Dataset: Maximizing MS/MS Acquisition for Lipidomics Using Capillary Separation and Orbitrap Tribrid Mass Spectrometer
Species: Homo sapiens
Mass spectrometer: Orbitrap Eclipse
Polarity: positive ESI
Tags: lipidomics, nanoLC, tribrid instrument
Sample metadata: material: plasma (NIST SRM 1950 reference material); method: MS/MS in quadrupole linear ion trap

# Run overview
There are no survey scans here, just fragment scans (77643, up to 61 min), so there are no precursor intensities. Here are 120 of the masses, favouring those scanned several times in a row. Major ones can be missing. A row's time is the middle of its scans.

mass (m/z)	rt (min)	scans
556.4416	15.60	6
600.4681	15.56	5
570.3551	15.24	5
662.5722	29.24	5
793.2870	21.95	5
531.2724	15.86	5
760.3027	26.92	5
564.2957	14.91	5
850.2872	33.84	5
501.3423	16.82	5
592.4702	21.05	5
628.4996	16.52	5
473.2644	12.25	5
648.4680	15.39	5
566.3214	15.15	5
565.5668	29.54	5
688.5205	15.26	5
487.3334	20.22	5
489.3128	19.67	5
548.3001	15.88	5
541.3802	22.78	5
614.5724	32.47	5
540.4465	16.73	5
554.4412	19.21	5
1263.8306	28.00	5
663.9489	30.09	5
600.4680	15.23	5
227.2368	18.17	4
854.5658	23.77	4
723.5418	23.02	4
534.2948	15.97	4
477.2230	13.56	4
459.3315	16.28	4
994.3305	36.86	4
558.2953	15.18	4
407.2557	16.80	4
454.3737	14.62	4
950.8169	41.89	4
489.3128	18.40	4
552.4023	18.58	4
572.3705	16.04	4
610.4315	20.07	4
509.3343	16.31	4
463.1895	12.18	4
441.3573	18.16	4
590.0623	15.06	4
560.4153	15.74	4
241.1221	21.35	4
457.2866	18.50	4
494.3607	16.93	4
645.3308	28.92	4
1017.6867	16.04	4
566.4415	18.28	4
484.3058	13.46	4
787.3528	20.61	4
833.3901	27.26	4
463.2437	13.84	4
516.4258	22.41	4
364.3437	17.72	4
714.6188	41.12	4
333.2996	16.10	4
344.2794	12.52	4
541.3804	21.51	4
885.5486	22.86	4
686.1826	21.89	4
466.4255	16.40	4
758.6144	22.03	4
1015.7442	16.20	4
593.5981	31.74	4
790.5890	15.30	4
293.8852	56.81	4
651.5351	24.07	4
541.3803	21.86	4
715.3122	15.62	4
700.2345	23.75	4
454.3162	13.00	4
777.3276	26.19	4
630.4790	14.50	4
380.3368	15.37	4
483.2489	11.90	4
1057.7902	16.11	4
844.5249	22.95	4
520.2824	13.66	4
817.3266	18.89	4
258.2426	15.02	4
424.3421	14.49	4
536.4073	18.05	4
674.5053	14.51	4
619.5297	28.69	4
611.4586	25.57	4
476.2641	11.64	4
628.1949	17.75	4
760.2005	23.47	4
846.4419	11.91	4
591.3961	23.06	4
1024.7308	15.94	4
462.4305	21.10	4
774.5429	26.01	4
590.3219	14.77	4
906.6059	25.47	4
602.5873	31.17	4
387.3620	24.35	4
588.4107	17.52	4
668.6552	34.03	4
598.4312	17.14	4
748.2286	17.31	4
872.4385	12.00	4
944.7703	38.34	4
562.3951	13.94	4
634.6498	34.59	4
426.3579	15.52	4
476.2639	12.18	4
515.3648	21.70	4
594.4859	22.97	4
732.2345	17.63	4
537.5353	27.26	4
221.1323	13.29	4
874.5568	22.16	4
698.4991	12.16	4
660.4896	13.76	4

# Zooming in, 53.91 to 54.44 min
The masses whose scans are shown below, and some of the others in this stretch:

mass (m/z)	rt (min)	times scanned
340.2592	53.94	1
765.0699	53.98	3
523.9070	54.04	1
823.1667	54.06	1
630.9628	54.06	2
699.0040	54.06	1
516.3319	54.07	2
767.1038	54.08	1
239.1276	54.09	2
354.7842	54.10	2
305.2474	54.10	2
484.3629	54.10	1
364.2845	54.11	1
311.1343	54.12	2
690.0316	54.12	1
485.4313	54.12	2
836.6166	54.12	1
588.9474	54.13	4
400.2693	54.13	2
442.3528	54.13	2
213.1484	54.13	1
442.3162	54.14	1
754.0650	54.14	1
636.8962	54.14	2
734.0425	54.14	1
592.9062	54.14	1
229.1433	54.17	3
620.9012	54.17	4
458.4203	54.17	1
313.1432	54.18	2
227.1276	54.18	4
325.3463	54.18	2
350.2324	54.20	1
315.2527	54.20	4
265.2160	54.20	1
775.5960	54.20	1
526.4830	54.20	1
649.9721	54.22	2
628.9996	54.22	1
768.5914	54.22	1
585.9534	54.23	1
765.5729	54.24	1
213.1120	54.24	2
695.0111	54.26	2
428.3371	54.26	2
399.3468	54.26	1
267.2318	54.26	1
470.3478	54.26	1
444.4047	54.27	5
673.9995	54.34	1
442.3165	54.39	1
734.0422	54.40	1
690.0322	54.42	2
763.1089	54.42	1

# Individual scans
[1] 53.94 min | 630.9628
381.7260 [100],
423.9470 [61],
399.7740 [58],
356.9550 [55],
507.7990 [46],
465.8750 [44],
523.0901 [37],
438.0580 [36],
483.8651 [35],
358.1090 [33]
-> Reads as inorganic or metal-containing ion.

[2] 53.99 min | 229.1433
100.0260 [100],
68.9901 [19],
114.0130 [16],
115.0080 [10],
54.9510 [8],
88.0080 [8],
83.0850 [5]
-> Tentative composition C12H21O4+. This ion alone may not settle the call. Some main peaks are unassigned, so the spectrum may be mixed.

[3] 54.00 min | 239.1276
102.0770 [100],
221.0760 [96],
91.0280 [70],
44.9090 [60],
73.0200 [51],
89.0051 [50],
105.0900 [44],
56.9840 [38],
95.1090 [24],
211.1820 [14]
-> Tentative composition C13H19O4+. This ion alone may not settle the call. Some main peaks are unassigned, so the spectrum may be mixed.

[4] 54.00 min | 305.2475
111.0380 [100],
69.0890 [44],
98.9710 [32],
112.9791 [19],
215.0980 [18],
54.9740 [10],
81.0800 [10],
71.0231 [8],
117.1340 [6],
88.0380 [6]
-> Tentative composition C20H33O2+. Some main peaks are unassigned, so the spectrum may be mixed.

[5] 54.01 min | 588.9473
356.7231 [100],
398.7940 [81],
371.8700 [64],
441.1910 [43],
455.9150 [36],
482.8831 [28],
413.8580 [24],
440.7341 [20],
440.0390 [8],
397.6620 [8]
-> Reads as inorganic or metal-containing ion.

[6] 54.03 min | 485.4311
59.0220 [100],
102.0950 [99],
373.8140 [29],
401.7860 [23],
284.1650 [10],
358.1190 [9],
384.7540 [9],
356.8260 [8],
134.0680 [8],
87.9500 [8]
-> Tentative composition C28H57N2O4+. This ion alone may not settle the call. Some main peaks are unassigned, so the spectrum may be mixed.

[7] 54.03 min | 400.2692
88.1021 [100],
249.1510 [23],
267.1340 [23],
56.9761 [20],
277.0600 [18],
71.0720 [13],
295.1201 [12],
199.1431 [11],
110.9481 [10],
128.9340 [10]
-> Tentative composition C21H38NO6+. Some main peaks are unassigned, so the spectrum may be mixed.

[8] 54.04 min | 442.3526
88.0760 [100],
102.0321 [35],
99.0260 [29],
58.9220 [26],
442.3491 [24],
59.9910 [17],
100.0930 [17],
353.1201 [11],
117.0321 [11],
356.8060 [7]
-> Tentative composition C25H48NO5+.

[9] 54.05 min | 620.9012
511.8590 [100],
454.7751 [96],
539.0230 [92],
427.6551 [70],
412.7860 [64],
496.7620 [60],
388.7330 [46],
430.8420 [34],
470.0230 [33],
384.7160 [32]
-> Reads as inorganic or metal-containing ion.

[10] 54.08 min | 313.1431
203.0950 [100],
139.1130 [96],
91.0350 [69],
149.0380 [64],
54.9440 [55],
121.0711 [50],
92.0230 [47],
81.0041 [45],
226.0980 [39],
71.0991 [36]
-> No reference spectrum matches. Formula: undetermined.

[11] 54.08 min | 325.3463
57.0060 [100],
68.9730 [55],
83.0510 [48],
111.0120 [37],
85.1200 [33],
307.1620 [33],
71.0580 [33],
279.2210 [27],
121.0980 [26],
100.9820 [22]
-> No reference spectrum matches. Formula: undetermined.

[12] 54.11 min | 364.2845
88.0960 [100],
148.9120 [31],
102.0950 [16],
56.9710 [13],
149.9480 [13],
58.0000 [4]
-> Tentative composition C22H38NO3+. A better scan would help confirm this. Some main peaks are unassigned, so the spectrum may be mixed.

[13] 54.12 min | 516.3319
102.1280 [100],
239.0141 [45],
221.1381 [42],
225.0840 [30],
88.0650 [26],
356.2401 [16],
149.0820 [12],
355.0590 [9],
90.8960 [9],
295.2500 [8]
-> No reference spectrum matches. Formula: undetermined.

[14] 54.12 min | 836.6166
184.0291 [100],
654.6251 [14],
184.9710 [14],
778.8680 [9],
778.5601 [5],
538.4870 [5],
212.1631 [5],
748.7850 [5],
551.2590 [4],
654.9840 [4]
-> Tentative composition C48H87NO8P+.

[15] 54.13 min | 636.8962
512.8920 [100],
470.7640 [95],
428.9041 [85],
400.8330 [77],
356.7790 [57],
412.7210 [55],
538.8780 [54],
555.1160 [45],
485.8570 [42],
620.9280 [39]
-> Reads as inorganic or metal-containing ion.

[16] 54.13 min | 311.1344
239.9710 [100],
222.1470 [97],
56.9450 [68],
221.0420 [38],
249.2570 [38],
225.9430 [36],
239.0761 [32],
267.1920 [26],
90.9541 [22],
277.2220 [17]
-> Reads as siloxane background ion. A better scan would help confirm this.

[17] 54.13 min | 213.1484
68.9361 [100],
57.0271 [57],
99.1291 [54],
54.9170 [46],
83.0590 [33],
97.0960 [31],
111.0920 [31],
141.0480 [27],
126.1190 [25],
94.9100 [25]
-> Tentative composition C12H21O3+. A better scan would help confirm this. Some main peaks are unassigned, so the spectrum may be mixed.

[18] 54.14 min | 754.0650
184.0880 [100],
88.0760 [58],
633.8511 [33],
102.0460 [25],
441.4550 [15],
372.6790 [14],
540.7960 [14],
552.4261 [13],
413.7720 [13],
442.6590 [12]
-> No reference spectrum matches. Formula: undetermined.

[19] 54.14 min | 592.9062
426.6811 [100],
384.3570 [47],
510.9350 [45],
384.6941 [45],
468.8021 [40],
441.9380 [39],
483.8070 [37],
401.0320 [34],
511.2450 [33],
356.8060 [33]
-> Reads as inorganic or metal-containing ion.

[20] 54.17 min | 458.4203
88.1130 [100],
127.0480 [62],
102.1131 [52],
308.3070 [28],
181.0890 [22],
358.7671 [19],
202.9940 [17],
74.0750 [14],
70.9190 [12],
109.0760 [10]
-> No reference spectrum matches. Formula: undetermined.

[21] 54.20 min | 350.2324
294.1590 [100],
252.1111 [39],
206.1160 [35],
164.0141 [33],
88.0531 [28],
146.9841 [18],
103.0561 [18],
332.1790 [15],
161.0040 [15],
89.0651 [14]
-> Tentative composition C20H32NO4+. Some main peaks are unassigned, so the spectrum may be mixed.

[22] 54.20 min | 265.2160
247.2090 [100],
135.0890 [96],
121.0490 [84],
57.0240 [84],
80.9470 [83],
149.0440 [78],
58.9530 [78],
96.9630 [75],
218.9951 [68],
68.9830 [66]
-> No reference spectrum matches. Formula: undetermined.

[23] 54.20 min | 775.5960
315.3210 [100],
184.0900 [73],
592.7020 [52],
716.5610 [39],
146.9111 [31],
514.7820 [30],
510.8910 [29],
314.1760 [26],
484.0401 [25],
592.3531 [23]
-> Tentative composition C42H84N2O8P+. Some main peaks are unassigned, so the spectrum may be mixed.

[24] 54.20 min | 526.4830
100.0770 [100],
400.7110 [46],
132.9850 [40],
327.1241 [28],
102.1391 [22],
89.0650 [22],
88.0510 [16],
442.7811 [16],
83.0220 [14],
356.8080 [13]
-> Tentative composition C32H64NO4+.

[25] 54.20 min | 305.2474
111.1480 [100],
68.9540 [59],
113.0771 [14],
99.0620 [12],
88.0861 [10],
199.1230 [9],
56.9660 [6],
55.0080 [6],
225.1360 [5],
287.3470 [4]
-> Tentative composition C20H33O2+. Some main peaks are unassigned, so the spectrum may be mixed.

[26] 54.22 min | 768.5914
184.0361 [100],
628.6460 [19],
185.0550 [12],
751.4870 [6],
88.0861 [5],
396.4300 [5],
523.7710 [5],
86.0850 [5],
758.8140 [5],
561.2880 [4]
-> Tentative composition C44H83NO7P+.
Peak assignments:
- 184.0361: C4H11NO5P+

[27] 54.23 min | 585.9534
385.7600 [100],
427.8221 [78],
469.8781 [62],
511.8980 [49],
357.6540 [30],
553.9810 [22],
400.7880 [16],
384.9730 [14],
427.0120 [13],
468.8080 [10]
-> Reads as inorganic or metal-containing ion.

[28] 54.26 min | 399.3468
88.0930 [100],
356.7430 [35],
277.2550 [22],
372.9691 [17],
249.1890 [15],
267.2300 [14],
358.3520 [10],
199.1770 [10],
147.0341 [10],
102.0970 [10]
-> Tentative composition C24H47O4+. Some main peaks are unassigned, so the spectrum may be mixed.

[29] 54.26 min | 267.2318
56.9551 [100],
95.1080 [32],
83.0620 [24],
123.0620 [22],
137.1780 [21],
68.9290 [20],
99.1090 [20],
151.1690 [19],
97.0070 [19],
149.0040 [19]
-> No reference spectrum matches. Formula: undetermined.

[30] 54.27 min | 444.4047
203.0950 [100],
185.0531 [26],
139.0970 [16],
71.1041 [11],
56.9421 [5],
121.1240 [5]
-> Tentative composition C26H54NO4+. A better scan would help confirm this.

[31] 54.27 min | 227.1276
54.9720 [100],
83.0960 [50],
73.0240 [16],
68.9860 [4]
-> Composition C12H19O4+; not identified further. A better scan would help confirm this. Some main peaks are unassigned, so the spectrum may be mixed.

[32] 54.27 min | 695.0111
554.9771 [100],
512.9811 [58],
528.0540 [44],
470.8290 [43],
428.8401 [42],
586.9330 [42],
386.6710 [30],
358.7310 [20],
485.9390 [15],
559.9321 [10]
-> Reads as inorganic or metal-containing ion.

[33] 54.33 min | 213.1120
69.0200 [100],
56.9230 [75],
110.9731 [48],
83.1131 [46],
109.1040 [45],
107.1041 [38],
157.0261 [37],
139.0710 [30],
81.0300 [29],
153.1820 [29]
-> Tentative composition C11H17O4+. The call may need more than this one scan. Some main peaks are unassigned, so the spectrum may be mixed.

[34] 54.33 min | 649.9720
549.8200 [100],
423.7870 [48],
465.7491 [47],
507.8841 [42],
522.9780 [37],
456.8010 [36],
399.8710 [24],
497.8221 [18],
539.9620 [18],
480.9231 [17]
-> Reads as inorganic or metal-containing ion.

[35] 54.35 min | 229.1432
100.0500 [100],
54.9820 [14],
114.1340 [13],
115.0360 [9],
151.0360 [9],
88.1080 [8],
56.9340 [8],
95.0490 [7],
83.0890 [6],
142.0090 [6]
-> Tentative composition C12H21O4+. This ion alone may not settle the call. Some main peaks are unassigned, so the spectrum may be mixed.

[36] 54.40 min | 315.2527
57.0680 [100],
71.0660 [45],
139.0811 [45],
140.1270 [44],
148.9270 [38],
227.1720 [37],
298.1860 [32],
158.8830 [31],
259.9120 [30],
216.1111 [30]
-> Tentative composition C18H35O4+. A better scan would help confirm this. Some main peaks are unassigned, so the spectrum may be mixed.

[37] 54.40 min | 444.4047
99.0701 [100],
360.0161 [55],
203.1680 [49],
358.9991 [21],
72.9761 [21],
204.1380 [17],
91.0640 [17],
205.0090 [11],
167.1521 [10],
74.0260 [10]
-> Tentative composition C26H54NO4+. Some main peaks are unassigned, so the spectrum may be mixed.

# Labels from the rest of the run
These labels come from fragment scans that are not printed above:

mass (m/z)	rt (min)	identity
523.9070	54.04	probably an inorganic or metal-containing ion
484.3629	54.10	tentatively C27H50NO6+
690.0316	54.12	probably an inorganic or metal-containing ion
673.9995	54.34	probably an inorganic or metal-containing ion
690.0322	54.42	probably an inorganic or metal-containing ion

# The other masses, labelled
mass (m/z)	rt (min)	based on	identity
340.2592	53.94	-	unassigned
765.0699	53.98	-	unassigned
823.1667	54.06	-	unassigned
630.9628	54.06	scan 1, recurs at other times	probably an inorganic or metal-containing ion (perhaps background, or a peak's tail)
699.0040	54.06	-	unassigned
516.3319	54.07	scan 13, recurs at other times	unassigned (perhaps background, or a peak's tail)
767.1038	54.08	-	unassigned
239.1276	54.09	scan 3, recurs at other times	tentatively C13H19O4+ (the spectrum may be mixed) (perhaps background, or a peak's tail)
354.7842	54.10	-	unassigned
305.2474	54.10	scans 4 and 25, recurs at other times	tentatively C20H33O2+ (the spectrum may be mixed) (perhaps background, or a peak's tail)
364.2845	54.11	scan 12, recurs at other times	tentatively C22H38NO3+ (the spectrum may be mixed) (perhaps background, or a peak's tail)
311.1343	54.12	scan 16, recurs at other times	probably a siloxane background ion (perhaps background, or a peak's tail)
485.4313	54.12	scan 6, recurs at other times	tentatively C28H57N2O4+ (the spectrum may be mixed) (perhaps background, or a peak's tail)
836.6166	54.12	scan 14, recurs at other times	tentatively C48H87NO8P+ (perhaps background, or a peak's tail)
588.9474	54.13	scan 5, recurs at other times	probably an inorganic or metal-containing ion (perhaps background, or a peak's tail)
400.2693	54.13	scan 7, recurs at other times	tentatively C21H38NO6+ (the spectrum may be mixed) (perhaps background, or a peak's tail)
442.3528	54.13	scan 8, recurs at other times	tentatively C25H48NO5+ (perhaps background, or a peak's tail)
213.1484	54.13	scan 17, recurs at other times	tentatively C12H21O3+ (the spectrum may be mixed) (perhaps background, or a peak's tail)
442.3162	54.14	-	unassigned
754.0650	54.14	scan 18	unassigned
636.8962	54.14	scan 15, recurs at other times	probably an inorganic or metal-containing ion (perhaps background, or a peak's tail)
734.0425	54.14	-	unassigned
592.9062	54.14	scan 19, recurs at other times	probably an inorganic or metal-containing ion (perhaps background, or a peak's tail)
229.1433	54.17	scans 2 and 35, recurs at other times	tentatively C12H21O4+ (the spectrum may be mixed) (perhaps background, or a peak's tail)
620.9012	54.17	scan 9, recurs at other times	probably an inorganic or metal-containing ion (perhaps background, or a peak's tail)
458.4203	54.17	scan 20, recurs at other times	unassigned (perhaps background, or a peak's tail)
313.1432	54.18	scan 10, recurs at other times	unassigned (perhaps background, or a peak's tail)
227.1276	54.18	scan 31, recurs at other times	probably C12H19O4+ (the spectrum may be mixed) (perhaps background, or a peak's tail)
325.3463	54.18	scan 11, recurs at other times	unassigned (perhaps background, or a peak's tail)
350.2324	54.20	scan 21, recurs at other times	tentatively C20H32NO4+ (the spectrum may be mixed) (perhaps background, or a peak's tail)
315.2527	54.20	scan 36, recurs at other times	tentatively C18H35O4+ (the spectrum may be mixed) (perhaps background, or a peak's tail)
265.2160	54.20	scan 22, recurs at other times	unassigned (perhaps background, or a peak's tail)
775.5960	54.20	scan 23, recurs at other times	tentatively C42H84N2O8P+ (the spectrum may be mixed) (perhaps background, or a peak's tail)
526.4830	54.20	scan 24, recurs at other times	tentatively C32H64NO4+ (perhaps background, or a peak's tail)
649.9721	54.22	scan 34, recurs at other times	probably an inorganic or metal-containing ion (perhaps background, or a peak's tail)
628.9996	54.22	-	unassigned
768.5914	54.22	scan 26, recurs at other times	tentatively C44H83NO7P+ (perhaps background, or a peak's tail)
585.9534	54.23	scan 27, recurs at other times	probably an inorganic or metal-containing ion (perhaps background, or a peak's tail)
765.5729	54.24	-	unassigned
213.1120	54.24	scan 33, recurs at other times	tentatively C11H17O4+ (the spectrum may be mixed) (perhaps background, or a peak's tail)
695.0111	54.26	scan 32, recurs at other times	probably an inorganic or metal-containing ion (perhaps background, or a peak's tail)
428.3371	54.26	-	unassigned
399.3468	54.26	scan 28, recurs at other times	tentatively C24H47O4+ (the spectrum may be mixed) (perhaps background, or a peak's tail)
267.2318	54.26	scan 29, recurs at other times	unassigned (perhaps background, or a peak's tail)
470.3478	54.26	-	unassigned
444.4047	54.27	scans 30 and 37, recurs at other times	tentatively C26H54NO4+ (perhaps background, or a peak's tail)
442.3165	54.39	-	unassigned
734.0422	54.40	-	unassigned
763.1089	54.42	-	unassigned